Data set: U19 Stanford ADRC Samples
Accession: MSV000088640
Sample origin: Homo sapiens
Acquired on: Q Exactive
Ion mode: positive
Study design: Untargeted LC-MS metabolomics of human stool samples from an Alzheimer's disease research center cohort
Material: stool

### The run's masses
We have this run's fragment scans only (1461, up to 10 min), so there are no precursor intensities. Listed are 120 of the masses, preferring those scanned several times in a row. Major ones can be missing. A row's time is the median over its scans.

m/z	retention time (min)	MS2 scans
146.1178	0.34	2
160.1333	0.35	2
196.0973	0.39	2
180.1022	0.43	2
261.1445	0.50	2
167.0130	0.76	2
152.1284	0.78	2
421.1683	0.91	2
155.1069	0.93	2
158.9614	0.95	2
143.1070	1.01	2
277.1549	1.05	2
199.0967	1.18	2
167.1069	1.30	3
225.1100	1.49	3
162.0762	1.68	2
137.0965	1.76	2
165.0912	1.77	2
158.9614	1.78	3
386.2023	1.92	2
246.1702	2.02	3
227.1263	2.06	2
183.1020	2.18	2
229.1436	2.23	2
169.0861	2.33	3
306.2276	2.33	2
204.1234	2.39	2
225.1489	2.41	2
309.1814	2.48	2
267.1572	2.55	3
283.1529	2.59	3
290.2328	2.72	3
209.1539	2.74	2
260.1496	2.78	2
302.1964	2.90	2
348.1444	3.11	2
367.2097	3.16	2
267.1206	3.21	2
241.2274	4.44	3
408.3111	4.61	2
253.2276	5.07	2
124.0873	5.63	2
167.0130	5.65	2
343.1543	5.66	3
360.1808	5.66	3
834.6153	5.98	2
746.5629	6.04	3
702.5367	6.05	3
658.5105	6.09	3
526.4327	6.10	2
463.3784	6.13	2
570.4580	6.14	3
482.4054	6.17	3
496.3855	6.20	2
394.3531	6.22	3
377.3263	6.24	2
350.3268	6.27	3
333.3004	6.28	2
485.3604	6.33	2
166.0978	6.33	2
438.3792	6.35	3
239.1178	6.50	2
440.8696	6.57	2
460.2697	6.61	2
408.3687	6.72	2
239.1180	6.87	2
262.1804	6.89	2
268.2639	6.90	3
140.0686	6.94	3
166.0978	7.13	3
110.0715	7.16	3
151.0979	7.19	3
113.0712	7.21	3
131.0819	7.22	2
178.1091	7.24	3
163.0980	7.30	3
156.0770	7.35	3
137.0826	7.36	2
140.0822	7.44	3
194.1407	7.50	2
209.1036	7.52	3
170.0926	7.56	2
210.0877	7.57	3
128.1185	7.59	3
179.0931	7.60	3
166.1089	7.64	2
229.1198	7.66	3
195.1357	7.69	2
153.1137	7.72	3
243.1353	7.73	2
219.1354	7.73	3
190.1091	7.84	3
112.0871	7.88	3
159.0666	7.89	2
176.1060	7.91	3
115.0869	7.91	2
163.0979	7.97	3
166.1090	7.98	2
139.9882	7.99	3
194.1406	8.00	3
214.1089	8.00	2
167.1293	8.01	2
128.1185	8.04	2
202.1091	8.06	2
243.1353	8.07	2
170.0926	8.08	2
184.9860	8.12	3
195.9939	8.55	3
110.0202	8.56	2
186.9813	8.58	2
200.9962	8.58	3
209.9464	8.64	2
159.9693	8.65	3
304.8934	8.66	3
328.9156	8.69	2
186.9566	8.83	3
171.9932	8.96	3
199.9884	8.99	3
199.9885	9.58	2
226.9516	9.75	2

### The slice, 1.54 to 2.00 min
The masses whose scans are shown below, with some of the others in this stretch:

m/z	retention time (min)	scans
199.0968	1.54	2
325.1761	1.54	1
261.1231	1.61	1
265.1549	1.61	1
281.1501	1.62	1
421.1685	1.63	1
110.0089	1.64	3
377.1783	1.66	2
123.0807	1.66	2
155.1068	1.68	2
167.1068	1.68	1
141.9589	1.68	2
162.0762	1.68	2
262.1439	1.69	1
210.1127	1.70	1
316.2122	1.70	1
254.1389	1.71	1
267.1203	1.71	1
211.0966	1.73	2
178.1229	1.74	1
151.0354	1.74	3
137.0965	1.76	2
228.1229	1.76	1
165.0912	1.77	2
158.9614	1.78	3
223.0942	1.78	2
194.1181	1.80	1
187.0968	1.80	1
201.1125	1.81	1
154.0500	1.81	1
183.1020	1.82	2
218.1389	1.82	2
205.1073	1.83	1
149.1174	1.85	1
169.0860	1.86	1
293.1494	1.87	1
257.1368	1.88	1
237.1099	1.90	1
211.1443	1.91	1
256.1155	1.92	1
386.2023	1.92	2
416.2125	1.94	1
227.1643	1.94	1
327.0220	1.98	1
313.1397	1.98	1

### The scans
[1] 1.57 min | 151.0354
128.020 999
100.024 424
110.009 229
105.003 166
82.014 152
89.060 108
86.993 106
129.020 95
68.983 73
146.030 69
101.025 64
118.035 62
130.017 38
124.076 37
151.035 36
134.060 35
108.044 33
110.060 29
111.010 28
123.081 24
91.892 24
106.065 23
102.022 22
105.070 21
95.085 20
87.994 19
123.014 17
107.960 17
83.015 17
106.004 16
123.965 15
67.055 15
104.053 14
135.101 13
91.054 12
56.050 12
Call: Probably not a sample metabolite as such: magnesium adduct ion, MgC5H7N2O2+. Confidence 0.79.

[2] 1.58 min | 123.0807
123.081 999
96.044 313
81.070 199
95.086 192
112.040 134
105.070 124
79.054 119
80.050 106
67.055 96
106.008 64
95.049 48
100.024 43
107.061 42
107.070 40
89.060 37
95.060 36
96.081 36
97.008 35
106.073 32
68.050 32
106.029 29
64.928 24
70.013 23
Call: Ion formula C8H11O+; adduct and structure open.

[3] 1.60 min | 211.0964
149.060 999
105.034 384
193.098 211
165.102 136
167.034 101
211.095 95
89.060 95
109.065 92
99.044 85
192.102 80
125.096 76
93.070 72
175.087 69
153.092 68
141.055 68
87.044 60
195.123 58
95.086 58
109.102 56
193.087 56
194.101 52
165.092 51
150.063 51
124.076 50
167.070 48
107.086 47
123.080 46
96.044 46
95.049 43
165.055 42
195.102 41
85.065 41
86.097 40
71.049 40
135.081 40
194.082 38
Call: Tentatively 2-(2-Hydroxyethoxy)ethyl benzoate, O=C(OCCOCCO)c1ccccc1 (C11H14O4, [M+H]+). Confidence 0.63. Class: Benzene and substituted derivatives.
Annotated peaks: 211.095: C11H15O4+ precursor; 193.087: C11H13O3+ loss of H2O; 167.070: C9H11O3+ loss of C2H4O; 167.034: C8H7O4+ loss of C3H8; 165.092: C10H13O2+ loss of CH2O2; 165.055: C9H9O3+ loss of C2H6O; 153.092: C9H13O2+ loss of C2H2O2; 149.060: C9H9O2+ loss of C2H6O2; 141.055: C7H9O3+ loss of C4H6O; 125.096: C8H13O+ loss of C3H2O3; 123.080: C8H11O+ loss of C3H4O3; 109.102: C8H13+ loss of C3H2O4; 109.065: C7H9O+ loss of C4H6O3; 107.086: C8H11+ loss of C3H4O4; 105.034: C7H5O+ loss of C4H10O3; 99.044: C5H7O2+ loss of C6H8O2; 95.086: C7H11+ loss of C4H4O4; 95.049: C6H7O+ loss of C5H8O3; 93.070: C7H9+ loss of C4H6O4; 89.060: C4H9O2+ loss of C7H6O2; 87.044: C4H7O2+ loss of C7H8O2; 85.065: C5H9O+ loss of C6H6O3
Candidates for C11H14O4 [M+H]+, with the chance of each: 2-(2-Hydroxyethoxy)ethyl benzoate, O=C(OCCOCCO)c1ccccc1 (63%); other (37%)

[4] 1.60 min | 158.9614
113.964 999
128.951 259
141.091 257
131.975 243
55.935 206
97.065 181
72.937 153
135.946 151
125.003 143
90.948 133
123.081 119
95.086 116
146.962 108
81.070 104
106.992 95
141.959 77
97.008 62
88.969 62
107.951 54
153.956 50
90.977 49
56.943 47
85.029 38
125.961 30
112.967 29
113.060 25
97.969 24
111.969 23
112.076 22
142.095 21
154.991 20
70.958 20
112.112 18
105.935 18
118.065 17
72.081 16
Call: Reads as salt cluster ion. Confidence 0.80.

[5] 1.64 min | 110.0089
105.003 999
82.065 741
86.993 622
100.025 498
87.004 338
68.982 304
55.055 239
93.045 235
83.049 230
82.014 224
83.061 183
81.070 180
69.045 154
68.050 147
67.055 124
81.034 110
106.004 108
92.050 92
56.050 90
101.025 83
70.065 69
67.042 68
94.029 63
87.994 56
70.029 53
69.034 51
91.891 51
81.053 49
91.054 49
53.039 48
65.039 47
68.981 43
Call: Probably not a sample metabolite as such: magnesium adduct ion, MgC3H4NO2+. Confidence 0.79.

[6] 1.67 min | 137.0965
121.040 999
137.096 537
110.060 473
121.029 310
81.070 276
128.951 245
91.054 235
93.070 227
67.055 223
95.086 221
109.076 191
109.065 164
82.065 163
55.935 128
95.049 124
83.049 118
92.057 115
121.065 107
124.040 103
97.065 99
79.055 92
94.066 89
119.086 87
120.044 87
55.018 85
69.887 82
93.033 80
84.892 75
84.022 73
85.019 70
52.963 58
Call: Ion formula probably C9H13O+.

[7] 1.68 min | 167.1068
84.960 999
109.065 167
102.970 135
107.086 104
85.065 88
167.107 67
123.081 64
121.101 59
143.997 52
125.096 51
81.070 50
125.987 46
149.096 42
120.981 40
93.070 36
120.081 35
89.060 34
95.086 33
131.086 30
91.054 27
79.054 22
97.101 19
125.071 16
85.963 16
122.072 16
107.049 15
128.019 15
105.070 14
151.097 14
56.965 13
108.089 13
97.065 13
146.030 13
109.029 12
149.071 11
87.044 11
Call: C10H15O2+; most likely C10H14O2 as [M+H]+. No structure assigned. Some main peaks are unassigned, so the spectrum may be mixed.

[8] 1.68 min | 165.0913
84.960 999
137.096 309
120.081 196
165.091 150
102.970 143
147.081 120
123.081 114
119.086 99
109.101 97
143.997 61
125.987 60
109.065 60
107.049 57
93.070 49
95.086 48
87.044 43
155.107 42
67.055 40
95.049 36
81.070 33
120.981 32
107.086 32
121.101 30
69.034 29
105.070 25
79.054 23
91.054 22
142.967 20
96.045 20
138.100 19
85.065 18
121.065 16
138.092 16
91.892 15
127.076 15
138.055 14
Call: Precursor loses H2O to 147.081, CO to 137.096, C2H2O to 123.081. Low-mass fragments fit 137.096 C9H13O+, 123.081 C8H11O+, 120.081 C8H10N+, 119.086 C9H11+, 109.101 C8H13+, 109.065 C7H9O+, 107.049 C7H7O+. Often a marker: 120.081 (phenylalanine immonium); isomers are possible.

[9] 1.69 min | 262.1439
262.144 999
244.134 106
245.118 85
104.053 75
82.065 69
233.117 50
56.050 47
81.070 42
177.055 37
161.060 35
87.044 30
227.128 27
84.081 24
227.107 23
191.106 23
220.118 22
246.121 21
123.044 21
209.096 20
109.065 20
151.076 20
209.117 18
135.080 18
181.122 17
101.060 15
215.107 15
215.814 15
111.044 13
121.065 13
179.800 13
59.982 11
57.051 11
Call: C15H20NO3+; most likely C15H19NO3 as [M+H]+. No structure assigned. Confidence 0.95.
Annotated peaks: 262.144: C15H20NO3+ precursor; 245.118: C15H17O3+ loss of NH3; 244.134: C15H18NO2+ loss of H2O; 233.117: C14H17O3+ loss of CH3N; 227.107: C15H15O2+ loss of H2O + NH3; 215.107: C14H15O2+ loss of CH5NO; 209.117: C12H17O3+ loss of C3H3N; 209.096: C15H13O+ loss of 2 H2O + NH3; 191.106: C12H15O2+ loss of C3H5NO; 181.122: C11H17O2+ loss of C4H3NO; 177.055: C10H9O3+ loss of C5H11N; 161.060: C10H9O2+ loss of C5H11NO; 151.076: C9H11O2+ loss of C6H9NO; 135.080: C9H11O+ loss of C6H9NO2; 123.044: C7H7O2+ loss of C8H13NO; 121.065: C8H9O+ loss of C7H11NO2; 111.044: C6H7O2+ loss of C9H13NO; 109.065: C7H9O+ loss of C8H11NO2; 101.060: C5H9O2+ loss of C10H11NO; 87.044: C4H7O2+ loss of C11H13NO; 84.081: C5H10N+ loss of C10H10O3; 82.065: C5H8N+ loss of C10H12O3; 81.070: C6H9+ loss of C9H11NO3; 56.050: C3H6N+

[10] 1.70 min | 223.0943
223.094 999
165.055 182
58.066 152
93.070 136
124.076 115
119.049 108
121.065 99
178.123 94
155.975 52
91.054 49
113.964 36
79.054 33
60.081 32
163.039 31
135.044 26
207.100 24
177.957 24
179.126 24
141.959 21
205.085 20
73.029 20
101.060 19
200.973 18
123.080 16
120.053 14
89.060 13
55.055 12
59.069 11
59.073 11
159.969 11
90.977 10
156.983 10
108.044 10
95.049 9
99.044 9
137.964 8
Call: C10H16NaO4+; most likely C10H16O4 as [M+Na]+. No structure assigned.

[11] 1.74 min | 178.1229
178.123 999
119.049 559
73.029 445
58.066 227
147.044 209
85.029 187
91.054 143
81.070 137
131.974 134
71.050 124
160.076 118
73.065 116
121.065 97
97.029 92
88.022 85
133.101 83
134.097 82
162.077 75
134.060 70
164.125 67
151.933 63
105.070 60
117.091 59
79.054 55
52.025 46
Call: C11H16NO+; most likely C11H15NO as [M+H]+. No structure assigned. Confidence 0.86.
Annotated peaks: 178.123: C11H16NO+ precursor; 134.097: C9H12N+ loss of C2H4O; 134.060: C8H8NO+ loss of C3H8; 133.101: C10H13+ loss of CH3NO; 121.065: C8H9O+ loss of C3H7N; 119.049: C8H7O+ loss of C3H9N; 105.070: C8H9+ loss of C3H7NO; 91.054: C7H7+ loss of C4H9NO; 81.070: C6H9+ loss of C5H7NO; 79.054: C6H7+ loss of C5H9NO; 73.065: C4H9O+ loss of C7H7N; 71.050: C4H7O+ loss of C7H9N; 58.066: C3H8N+ loss of C8H8O

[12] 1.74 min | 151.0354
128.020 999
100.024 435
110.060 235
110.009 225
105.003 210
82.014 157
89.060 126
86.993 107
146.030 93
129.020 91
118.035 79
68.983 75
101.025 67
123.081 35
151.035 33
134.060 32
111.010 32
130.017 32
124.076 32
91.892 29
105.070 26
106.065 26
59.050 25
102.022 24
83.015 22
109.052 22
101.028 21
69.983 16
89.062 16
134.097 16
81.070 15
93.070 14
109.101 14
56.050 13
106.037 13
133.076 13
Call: Probably not a sample metabolite as such: magnesium adduct ion, MgC5H7N2O2+. This scan alone may not settle the call. Confidence 0.77.

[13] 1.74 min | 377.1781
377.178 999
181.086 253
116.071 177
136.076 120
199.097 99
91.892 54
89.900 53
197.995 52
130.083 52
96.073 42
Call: Low-mass fragments fit 136.076 C8H10NO+, 116.071 C5H10NO2+. Often a marker: 136.076 (tyrosine immonium); isomers are possible.

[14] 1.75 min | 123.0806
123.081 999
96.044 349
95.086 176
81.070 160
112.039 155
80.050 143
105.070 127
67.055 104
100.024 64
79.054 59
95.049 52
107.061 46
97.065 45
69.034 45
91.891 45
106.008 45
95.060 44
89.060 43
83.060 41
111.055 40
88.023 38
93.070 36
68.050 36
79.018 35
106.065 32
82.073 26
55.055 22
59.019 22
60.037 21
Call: Ion formula C8H11O+; adduct and structure open.

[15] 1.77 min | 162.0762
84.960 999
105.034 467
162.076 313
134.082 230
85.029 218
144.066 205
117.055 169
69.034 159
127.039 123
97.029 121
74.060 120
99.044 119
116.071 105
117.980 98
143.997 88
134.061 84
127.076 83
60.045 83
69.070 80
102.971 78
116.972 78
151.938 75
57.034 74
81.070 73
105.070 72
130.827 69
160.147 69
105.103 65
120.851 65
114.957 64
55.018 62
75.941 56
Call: Ion formula C6H12NO4+; adduct and structure open. Confidence 0.99.
Annotated peaks: 162.076: C6H12NO4+ precursor; 144.066: C6H10NO3+ loss of H2O; 134.082: C5H12NO3+ loss of CO; 127.039: C6H7O3+ loss of H2O + NH3; 117.055: C5H9O3+ loss of CH3NO; 116.071: C5H10NO2+ loss of CH2O2; 99.044: C5H7O2+ loss of CH5NO2; 97.029: C5H5O2+; 85.029: C4H5O2+ loss of C2H7NO2; 74.060: C3H8NO+ loss of C3H4O3; 69.070: C5H9+ loss of CH3NO4; 69.034: C4H5O+ loss of C2H7NO3; 60.045: C2H6NO+ loss of C4H6O3; 57.034: C3H5O+ loss of C3H7NO3; 55.018: C3H3O+ loss of C3H9NO3

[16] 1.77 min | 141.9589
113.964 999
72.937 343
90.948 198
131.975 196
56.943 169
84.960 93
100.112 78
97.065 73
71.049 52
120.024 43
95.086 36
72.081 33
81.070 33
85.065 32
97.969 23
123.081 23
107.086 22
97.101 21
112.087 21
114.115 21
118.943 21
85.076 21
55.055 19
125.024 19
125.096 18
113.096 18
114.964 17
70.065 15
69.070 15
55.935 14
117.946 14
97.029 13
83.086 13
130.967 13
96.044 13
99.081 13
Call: Reads as inorganic or metal-containing ion. Confidence 0.80.

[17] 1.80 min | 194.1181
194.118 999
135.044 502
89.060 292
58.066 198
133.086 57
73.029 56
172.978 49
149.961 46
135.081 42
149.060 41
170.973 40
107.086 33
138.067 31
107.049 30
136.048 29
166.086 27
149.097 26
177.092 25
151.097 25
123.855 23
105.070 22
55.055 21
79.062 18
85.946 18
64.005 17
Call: Ion formula probably C11H16NO2+. Confidence 0.66.
Annotated peaks: 194.118: C11H16NO2+ precursor; 177.092: C11H13O2+ loss of NH3; 166.086: C9H12NO2+ loss of C2H4; 149.097: C10H13O+ loss of CH3NO; 149.060: C9H9O2+ loss of C2H7N; 135.081: C9H11O+ loss of C2H5NO; 135.044: C8H7O2+ loss of C3H9N; 107.086: C8H11+ loss of C3H5NO2; 107.049: C7H7O+ loss of C4H9NO; 105.070: C8H9+ loss of C3H7NO2; 73.029: C3H5O2+ loss of C8H11N; 58.066: C3H8N+ loss of C8H8O2; 55.055: C4H7+ loss of C7H9NO2
Candidates for C11H16NO2 [M]+, with the chance of each: (3-carboxyphenyl)methyl-trimethylazanium, C[N+](C)(C)Cc1cccc(C(=O)O)c1 (30%); (4-carboxyphenyl)methyl-trimethylazanium, C[N+](C)(C)Cc1ccc(C(=O)O)cc1 (5%); other (65%)

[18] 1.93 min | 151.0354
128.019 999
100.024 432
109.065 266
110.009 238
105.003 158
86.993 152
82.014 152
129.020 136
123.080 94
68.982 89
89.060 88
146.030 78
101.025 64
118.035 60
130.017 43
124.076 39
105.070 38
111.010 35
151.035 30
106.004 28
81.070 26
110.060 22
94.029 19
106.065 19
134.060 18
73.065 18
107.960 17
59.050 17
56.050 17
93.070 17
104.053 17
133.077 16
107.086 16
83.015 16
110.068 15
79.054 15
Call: Probably not a sample metabolite as such: magnesium adduct ion, MgC5H7N2O2+. Confidence 0.79.

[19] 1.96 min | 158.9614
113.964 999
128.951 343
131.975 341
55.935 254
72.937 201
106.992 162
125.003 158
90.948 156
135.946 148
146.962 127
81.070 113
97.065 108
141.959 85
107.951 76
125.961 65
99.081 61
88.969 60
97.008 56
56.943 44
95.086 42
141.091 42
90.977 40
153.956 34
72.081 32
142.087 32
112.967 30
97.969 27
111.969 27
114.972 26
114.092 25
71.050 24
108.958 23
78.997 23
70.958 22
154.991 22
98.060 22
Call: Reads as salt cluster ion. Confidence 0.80.

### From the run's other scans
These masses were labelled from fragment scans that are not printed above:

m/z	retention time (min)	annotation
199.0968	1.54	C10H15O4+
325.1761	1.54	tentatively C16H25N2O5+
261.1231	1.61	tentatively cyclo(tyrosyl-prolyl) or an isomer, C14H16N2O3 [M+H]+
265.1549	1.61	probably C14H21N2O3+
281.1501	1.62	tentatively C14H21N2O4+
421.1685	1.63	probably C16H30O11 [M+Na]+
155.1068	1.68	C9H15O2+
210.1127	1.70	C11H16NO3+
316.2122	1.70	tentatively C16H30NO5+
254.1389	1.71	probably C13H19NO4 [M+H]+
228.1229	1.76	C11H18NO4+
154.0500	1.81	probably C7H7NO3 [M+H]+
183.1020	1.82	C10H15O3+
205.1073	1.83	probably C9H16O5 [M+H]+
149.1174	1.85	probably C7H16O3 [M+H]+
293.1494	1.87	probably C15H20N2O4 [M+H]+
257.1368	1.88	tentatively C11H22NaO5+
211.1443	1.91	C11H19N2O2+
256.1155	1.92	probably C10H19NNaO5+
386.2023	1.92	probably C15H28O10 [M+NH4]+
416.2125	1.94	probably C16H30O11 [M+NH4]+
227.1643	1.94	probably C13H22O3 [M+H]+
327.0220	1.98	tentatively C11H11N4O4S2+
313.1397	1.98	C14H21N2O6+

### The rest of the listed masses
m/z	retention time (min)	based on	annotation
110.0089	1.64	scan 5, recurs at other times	probably a magnesium adduct ion (perhaps background, or a peak's tail)
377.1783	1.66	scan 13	no label
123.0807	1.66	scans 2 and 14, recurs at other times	probably C8H11O+ (perhaps background, or a peak's tail)
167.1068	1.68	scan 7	probably C10H14O2 [M+H]+ (the spectrum may be mixed)
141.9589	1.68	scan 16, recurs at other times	probably an inorganic or metal-containing ion (perhaps background, or a peak's tail)
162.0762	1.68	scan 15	C6H12NO4+
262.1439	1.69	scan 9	probably C15H19NO3 [M+H]+
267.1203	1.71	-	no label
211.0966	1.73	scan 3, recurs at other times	tentatively 2-(2-Hydroxyethoxy)ethyl benzoate, C11H14O4 [M+H]+, usually a lab contaminant (perhaps background, or a peak's tail)
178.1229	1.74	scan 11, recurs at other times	probably C11H15NO [M+H]+ (perhaps background, or a peak's tail)
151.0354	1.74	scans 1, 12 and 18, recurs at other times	probably a magnesium adduct ion (perhaps background, or a peak's tail)
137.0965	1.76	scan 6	tentatively C9H13O+
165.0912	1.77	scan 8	no label
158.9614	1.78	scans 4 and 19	probably a salt cluster ion
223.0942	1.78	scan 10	probably C10H16O4 [M+Na]+
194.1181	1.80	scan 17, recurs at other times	tentatively C11H16NO2+ (perhaps background, or a peak's tail)
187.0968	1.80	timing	probably [M+H-H2O]+ of the molecule that gives 205.1073 (C9H16O5)
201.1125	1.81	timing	probably [M+H]+ of the molecule that gives 223.0942 (C10H16O4)
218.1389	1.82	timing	probably [M+NH4]+ of the molecule that gives 223.0942 (C10H16O4)
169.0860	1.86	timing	probably [M+H-2H2O]+ of the molecule that gives 205.1073 (C9H16O5)
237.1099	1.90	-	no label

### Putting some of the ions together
- At 1.78 min, 3 masses probably come from one molecule, C10H16O4: 223.0942 [M+Na]+, 201.1125 [M+H]+ and 218.1389 [M+NH4]+.
- At 1.83 min, 3 masses probably come from one molecule, C9H16O5: 205.1073 [M+H]+, 187.0968 [M+H-H2O]+ and 169.0860 [M+H-2H2O]+.